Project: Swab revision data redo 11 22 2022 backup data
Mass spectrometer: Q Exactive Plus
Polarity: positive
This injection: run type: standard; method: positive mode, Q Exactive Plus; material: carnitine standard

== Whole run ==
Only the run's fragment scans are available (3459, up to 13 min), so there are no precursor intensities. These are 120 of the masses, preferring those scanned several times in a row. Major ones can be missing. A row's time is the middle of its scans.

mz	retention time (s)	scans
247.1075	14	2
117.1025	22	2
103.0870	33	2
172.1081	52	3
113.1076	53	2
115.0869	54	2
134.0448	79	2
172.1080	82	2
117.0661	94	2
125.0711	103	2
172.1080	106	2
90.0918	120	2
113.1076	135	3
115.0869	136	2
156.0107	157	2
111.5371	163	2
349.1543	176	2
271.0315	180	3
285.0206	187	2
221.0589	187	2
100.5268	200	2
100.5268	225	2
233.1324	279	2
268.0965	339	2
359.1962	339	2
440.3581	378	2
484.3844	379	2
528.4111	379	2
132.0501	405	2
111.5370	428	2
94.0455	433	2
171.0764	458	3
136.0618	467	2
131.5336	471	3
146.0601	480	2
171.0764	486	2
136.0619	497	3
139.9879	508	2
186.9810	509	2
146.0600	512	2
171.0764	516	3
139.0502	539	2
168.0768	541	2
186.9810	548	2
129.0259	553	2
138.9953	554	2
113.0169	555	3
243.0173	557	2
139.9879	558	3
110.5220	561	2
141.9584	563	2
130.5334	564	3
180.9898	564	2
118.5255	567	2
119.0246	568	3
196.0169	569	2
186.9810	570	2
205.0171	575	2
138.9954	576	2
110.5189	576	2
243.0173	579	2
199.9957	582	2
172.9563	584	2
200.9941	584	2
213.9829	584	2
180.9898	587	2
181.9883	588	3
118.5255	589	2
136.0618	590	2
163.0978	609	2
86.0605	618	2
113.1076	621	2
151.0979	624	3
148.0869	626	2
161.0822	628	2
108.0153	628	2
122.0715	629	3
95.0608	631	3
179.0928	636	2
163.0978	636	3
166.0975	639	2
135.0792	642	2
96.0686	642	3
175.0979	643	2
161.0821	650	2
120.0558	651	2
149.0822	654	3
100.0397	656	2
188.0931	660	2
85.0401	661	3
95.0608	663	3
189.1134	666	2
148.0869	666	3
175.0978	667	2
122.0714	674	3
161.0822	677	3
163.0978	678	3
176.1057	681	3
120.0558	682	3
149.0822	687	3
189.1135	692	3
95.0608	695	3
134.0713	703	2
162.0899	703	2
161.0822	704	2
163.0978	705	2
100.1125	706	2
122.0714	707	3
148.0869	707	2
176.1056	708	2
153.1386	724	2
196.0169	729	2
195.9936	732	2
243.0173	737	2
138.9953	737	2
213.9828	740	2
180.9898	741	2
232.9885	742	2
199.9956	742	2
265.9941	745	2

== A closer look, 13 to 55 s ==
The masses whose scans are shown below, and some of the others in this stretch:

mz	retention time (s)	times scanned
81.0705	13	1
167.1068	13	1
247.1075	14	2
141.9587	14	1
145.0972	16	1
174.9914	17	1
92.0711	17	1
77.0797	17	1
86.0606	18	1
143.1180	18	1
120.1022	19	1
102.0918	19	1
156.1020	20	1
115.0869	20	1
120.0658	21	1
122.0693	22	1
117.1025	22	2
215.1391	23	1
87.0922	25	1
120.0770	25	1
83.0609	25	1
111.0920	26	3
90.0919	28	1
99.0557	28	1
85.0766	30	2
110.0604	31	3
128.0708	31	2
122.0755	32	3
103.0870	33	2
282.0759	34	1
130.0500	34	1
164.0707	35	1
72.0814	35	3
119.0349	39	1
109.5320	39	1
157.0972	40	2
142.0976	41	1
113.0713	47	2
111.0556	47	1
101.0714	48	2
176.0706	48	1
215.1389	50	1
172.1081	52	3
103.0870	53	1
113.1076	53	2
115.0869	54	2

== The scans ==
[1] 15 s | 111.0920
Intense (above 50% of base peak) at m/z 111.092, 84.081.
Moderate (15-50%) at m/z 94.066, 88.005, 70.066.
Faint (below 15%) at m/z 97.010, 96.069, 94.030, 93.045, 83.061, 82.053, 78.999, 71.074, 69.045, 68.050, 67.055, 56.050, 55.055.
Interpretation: The ion is C6H11N2+. (p = 1.00).
Peak formulas, by exact mass:
- 111.092 = precursor
- 94.066 = C6H8N+
- 84.081 = C5H10N+
- 83.061 = C4H7N2+
- 70.066 = C4H8N+
- 69.045 = C3H5N2+
- 68.050 = C4H6N+
- 67.055 = C5H7+
- 56.050 = C3H6N+
- 55.055 = C4H7+

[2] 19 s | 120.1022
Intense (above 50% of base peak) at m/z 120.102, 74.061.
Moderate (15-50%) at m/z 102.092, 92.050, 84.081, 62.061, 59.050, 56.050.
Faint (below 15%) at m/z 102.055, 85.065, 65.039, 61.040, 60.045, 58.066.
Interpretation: The ion is C5H14NO2+. (p = 1.00). Class: Organonitrogen compounds.
Peak formulas, by exact mass:
- 120.102 = precursor
- 102.092 = C5H12NO+
- 85.065 = C5H9O+
- 84.081 = C5H10N+
- 74.061 = C3H8NO+
- 62.061 = C2H8NO+
- 60.045 = C2H6NO+
- 59.050 = C3H7O+
- 58.066 = C3H8N+
- 56.050 = C3H6N+

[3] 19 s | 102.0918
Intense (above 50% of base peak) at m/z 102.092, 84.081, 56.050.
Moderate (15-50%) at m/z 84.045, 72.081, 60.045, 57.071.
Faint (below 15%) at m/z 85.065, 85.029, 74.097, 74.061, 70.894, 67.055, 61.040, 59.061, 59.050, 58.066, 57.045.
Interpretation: The ion is C5H12NO+. (p = 1.00).
Peak formulas, by exact mass:
- 102.092 = precursor
- 85.065 = C5H9O+
- 84.081 = C5H10N+
- 74.097 = C4H12N+
- 74.061 = C3H8NO+
- 72.081 = C4H10N+
- 67.055 = C5H7+
- 60.045 = C2H6NO+
- 59.050 = C3H7O+
- 58.066 = C3H8N+
- 57.071 = C4H9+
- 56.050 = C3H6N+

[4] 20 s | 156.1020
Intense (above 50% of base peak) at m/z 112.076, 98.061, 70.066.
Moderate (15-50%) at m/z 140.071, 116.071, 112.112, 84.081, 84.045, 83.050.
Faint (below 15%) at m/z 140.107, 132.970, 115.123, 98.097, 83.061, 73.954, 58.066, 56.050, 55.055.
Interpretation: The ion is C8H14NO2+. (p = 0.94).
Peak formulas, by exact mass:
- 140.071 = C7H10NO2+
- 116.071 = C5H10NO2+
- 112.112 = C7H14N+
- 112.076 = C6H10NO+
- 98.097 = C6H12N+
- 98.061 = C5H8NO+
- 84.081 = C5H10N+
- 84.045 = C4H6NO+
- 83.050 = C5H7O+
- 70.066 = C4H8N+
- 58.066 = C3H8N+
- 56.050 = C3H6N+
- 55.055 = C4H7+

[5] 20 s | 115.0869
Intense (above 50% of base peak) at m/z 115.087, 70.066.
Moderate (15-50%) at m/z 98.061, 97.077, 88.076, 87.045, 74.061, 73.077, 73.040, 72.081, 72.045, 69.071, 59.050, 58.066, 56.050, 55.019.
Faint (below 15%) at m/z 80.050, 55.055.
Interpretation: Losses from the precursor: H2O to 97.077, HCN to 88.076, HNCO to 72.081, CH3NO to 70.066. Small ions: 98.061 C5H8NO+, 97.077 C5H9N2+, 88.076 C4H10NO+, 74.061 C3H8NO+, 73.077 C3H9N2+, 73.040 C2H5N2O+, 72.081 C4H10N+, 72.045 C3H6NO+, 70.066 C4H8N+, 69.071 C5H9+, 59.050 C3H7O+, 58.066 C3H8N+, 56.050 C3H6N+, 55.055 C4H7+, 55.019 C3H3O+. Possible markers: 70.066 (proline immonium). No confident formula. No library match.

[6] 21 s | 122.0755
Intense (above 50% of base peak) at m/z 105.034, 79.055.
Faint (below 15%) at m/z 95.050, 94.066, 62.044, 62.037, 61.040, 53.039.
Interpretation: No confident formula. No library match.

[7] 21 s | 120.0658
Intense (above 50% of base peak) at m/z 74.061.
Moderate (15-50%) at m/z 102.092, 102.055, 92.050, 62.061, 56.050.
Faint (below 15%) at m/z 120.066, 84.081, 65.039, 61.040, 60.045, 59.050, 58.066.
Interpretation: C4H10NO3+; most likely C4H9NO3 as [M+H]+. No structure assigned. (p = 1.00). Class: Carboxylic acids and derivatives.
Possible structures for C4H9NO3 [M+H]+ (probability):
- threonine, CC(O)C(N)C(=O)O: 0.19
- other: 0.81
Peak formulas, by exact mass:
- 120.066 = precursor
- 102.055 = C4H8NO2+
- 74.061 = C3H8NO+
- 62.061 = C2H8NO+
- 60.045 = C2H6NO+
- 59.050 = C3H7O+
- 58.066 = C3H8N+
- 56.050 = C3H6N+

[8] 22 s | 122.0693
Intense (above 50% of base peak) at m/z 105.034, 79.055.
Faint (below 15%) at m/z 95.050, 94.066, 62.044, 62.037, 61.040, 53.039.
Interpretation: Small ions: 53.039 C4H5+. No confident formula. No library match.

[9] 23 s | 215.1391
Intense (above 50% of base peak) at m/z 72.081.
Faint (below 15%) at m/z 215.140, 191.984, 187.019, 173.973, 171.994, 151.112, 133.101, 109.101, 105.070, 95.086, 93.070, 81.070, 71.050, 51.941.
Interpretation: Ion formula probably C10H19N2O3+. (p = 0.60).
Peak formulas, by exact mass:
- 215.140 = precursor
- 109.101 = C8H13+
- 105.070 = C8H9+
- 95.086 = C7H11+
- 93.070 = C7H9+
- 81.070 = C6H9+
- 72.081 = C4H10N+
- 71.050 = C4H7O+

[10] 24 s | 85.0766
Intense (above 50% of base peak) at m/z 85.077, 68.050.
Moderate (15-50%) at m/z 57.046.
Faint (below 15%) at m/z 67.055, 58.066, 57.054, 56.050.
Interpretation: Ion formula probably C4H9N2+. (p = 0.89).
Peak formulas, by exact mass:
- 85.077 = precursor
- 68.050 = C4H6N+
- 58.066 = C3H8N+
- 57.046 = C2H5N2+
- 56.050 = C3H6N+

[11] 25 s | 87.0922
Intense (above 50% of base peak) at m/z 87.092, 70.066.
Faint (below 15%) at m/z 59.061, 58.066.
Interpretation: C4H11N2+; most likely C4H10N2 as [M+H]+. No structure assigned. (p = 0.87).
Peak formulas, by exact mass:
- 87.092 = precursor
- 70.066 = C4H8N+
- 59.061 = C2H7N2+
- 58.066 = C3H8N+

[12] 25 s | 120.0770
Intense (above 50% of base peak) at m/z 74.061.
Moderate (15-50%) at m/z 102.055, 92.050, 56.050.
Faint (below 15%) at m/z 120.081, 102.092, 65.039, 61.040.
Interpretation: C3H10N3O2+; most likely C3H9N3O2 as [M+H]+. No structure assigned.

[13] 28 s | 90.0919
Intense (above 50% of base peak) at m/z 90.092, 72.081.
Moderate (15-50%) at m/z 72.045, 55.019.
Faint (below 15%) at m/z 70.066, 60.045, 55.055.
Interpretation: Tentatively Dimethylethanolamine, CN(C)CCO or a related isomer (C4H11NO, [M+H]+). (p = 0.51). Class: Organonitrogen compounds.
Possible structures for C4H11NO [M+H]+ (probability):
- Dimethylethanolamine, CN(C)CCO: 0.45
- other: 0.55
Peak formulas, by exact mass:
- 90.092 = precursor
- 72.081 = C4H10N+
- 60.045 = C2H6NO+
- 55.055 = C4H7+

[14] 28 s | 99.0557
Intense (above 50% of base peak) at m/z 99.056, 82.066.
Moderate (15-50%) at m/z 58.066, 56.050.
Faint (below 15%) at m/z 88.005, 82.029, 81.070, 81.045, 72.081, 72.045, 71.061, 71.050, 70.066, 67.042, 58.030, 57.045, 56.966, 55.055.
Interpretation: C4H7N2O+; most likely C4H6N2O as [M+H]+. No structure assigned.

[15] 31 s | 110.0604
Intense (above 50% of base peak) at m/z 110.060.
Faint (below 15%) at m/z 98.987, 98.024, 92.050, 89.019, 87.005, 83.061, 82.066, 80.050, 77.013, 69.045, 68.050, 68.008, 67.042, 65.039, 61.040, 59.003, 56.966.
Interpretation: The ion is C6H8NO+.

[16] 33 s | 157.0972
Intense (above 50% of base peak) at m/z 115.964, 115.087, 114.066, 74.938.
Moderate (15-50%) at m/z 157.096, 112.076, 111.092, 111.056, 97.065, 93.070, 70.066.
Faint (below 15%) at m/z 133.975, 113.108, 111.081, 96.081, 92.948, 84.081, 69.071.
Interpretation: C7H13N2O2+; most likely C7H12N2O2 as [M+H]+. No structure assigned. (p = 0.81).
Peak formulas, by exact mass:
- 157.096 = precursor
- 115.087 = C5H11N2O+
- 113.108 = C6H13N2+
- 112.076 = C6H10NO+
- 111.092 = C6H11N2+
- 111.056 = C5H7N2O+
- 97.065 = C6H9O+
- 96.081 = C6H10N+
- 84.081 = C5H10N+
- 70.066 = C4H8N+
- 69.071 = C5H9+

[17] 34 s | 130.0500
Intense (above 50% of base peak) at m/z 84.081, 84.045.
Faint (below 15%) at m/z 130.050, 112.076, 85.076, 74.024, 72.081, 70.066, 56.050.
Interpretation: C5H8NO3+; most likely C5H7NO3 as [M+H]+. No structure assigned.

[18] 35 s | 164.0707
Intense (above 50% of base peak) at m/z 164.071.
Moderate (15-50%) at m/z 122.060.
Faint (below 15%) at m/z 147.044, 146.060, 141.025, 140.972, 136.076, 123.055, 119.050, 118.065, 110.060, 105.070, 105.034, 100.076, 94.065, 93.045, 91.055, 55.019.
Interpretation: C9H10NO2+; most likely C9H9NO2 as [M+H]+. No structure assigned. (p = 0.75).
Peak formulas, by exact mass:
- 164.071 = precursor
- 147.044 = C9H7O2+
- 146.060 = C9H8NO+
- 136.076 = C8H10NO+
- 122.060 = C7H8NO+
- 119.050 = C8H7O+
- 118.065 = C8H8N+
- 110.060 = C6H8NO+
- 105.070 = C8H9+
- 105.034 = C7H5O+
- 94.065 = C6H8N+
- 91.055 = C7H7+
- 55.019 = C3H3O+

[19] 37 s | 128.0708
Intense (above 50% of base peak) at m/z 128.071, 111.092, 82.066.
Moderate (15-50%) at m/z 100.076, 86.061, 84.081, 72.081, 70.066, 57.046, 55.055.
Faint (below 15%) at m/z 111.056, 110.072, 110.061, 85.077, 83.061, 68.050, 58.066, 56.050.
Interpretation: The ion is C6H10NO2+. (p = 1.00). Class: Carboxylic acids and derivatives.
Possible structures (probability):
- N-Isobutyrylglycine, CC(C)C(=O)NCC(=O)O as [M+H-H2O]+: 0.11
- N-butyrylglycine, CCCC(=O)NCC(=O)O as [M+H-H2O]+: 0.04
- Baikiain, O=C(O)C1CC=CCN1 as [M+H]+: 0.03
- other: 0.82
Peak formulas, by exact mass:
- 128.071 = precursor
- 110.061 = C6H8NO+
- 100.076 = C5H10NO+
- 86.061 = C4H8NO+
- 84.081 = C5H10N+
- 82.066 = C5H8N+
- 72.081 = C4H10N+
- 70.066 = C4H8N+
- 68.050 = C4H6N+
- 58.066 = C3H8N+
- 56.050 = C3H6N+
- 55.055 = C4H7+

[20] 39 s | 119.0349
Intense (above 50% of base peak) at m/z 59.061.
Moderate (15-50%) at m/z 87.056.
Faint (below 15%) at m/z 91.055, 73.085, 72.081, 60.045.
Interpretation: No confident formula. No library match.

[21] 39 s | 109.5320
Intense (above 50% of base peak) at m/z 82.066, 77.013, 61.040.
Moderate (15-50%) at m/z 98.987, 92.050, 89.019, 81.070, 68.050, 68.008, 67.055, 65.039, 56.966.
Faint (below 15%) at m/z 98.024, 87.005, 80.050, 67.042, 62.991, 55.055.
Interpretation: No confident formula. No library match.

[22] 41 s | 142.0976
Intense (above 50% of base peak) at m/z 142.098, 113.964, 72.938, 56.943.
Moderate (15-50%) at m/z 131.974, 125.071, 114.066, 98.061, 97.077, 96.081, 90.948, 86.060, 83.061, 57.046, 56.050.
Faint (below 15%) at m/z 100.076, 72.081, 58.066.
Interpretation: C6H12N3O+; most likely C6H11N3O as [M+H]+. No structure assigned.

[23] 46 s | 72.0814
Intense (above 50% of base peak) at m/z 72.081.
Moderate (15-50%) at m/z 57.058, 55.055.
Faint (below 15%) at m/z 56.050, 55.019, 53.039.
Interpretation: Ion formula probably C4H10N+. (p = 0.87).
Peak formulas, by exact mass:
- 72.081 = precursor
- 56.050 = C3H6N+
- 55.055 = C4H7+

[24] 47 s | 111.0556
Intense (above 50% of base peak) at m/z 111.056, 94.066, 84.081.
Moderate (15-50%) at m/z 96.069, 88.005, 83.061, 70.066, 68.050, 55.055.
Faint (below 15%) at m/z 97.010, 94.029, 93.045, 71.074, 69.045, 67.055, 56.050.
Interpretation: Ion formula probably C5H7N2O+.

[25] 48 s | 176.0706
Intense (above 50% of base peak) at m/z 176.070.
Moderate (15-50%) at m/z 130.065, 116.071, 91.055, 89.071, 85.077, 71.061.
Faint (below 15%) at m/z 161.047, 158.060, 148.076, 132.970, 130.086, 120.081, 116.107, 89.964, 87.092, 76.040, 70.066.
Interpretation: The ion is C10H10NO2+.

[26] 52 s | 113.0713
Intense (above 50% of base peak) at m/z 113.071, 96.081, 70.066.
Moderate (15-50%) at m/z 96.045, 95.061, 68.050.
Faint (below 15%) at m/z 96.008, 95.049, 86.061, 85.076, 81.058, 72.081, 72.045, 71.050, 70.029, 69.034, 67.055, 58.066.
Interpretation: The ion is C5H9N2O+. (p = 0.99).
Peak formulas, by exact mass:
- 113.071 = precursor
- 96.045 = C5H6NO+
- 95.061 = C5H7N2+
- 86.061 = C4H8NO+
- 85.076 = C4H9N2+
- 72.045 = C3H6NO+
- 71.050 = C4H7O+
- 70.066 = C4H8N+
- 70.029 = C3H4NO+
- 69.034 = C4H5O+
- 68.050 = C4H6N+
- 58.066 = C3H8N+

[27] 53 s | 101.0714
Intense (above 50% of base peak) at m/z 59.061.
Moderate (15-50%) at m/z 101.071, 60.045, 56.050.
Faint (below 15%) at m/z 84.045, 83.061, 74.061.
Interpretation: The ion is C4H9N2O+. (p = 1.00).
Peak formulas, by exact mass:
- 101.071 = precursor
- 84.045 = C4H6NO+
- 83.061 = C4H7N2+
- 74.061 = C3H8NO+
- 60.045 = C2H6NO+
- 59.061 = C2H7N2+
- 56.050 = C3H6N+

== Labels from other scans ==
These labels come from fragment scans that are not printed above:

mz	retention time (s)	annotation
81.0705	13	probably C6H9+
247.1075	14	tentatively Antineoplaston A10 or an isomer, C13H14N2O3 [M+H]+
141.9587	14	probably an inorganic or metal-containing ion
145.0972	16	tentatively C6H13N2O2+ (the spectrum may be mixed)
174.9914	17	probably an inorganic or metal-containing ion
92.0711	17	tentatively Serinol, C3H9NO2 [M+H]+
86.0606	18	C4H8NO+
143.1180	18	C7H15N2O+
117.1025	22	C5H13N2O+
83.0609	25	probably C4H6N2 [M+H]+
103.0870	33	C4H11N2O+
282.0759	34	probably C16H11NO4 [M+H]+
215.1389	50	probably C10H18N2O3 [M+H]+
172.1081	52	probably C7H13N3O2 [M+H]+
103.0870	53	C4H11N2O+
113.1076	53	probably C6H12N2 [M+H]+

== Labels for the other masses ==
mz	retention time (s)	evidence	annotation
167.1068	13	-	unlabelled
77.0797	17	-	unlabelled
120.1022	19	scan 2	C5H14NO2+
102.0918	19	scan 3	C5H12NO+
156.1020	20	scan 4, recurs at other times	C8H14NO2+ (perhaps background, or a peak's tail)
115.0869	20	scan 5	unlabelled
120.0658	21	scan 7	probably C4H9NO3 [M+H]+
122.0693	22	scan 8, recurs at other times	unlabelled (perhaps background, or a peak's tail)
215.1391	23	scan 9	tentatively C10H19N2O3+
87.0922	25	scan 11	probably C4H10N2 [M+H]+
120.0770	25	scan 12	probably C3H9N3O2 [M+H]+
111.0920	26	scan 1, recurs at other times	C6H11N2+ (perhaps background, or a peak's tail)
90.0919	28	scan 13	tentatively Dimethylethanolamine or an isomer, C4H11NO [M+H]+
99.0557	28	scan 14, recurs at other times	probably C4H6N2O [M+H]+ (perhaps background, or a peak's tail)
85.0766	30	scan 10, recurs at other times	tentatively C4H9N2+ (perhaps background, or a peak's tail)
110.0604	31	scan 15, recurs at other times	probably C6H8NO+ (perhaps background, or a peak's tail)
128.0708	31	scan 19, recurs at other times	C6H10NO2+ (perhaps background, or a peak's tail)
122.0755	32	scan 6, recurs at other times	unlabelled (perhaps background, or a peak's tail)
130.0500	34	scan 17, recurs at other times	probably C5H7NO3 [M+H]+ (perhaps background, or a peak's tail)
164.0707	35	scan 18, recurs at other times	probably C9H9NO2 [M+H]+ (perhaps background, or a peak's tail)
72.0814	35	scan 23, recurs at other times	tentatively C4H10N+ (perhaps background, or a peak's tail)
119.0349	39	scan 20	unlabelled
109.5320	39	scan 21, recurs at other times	unlabelled (perhaps background, or a peak's tail)
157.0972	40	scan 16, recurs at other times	probably C7H12N2O2 [M+H]+ (perhaps background, or a peak's tail)
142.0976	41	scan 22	probably C6H11N3O [M+H]+
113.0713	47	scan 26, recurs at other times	C5H9N2O+ (perhaps background, or a peak's tail)
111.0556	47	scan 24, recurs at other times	tentatively C5H7N2O+ (perhaps background, or a peak's tail)
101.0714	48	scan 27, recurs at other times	C4H9N2O+ (perhaps background, or a peak's tail)
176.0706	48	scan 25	probably C10H10NO2+
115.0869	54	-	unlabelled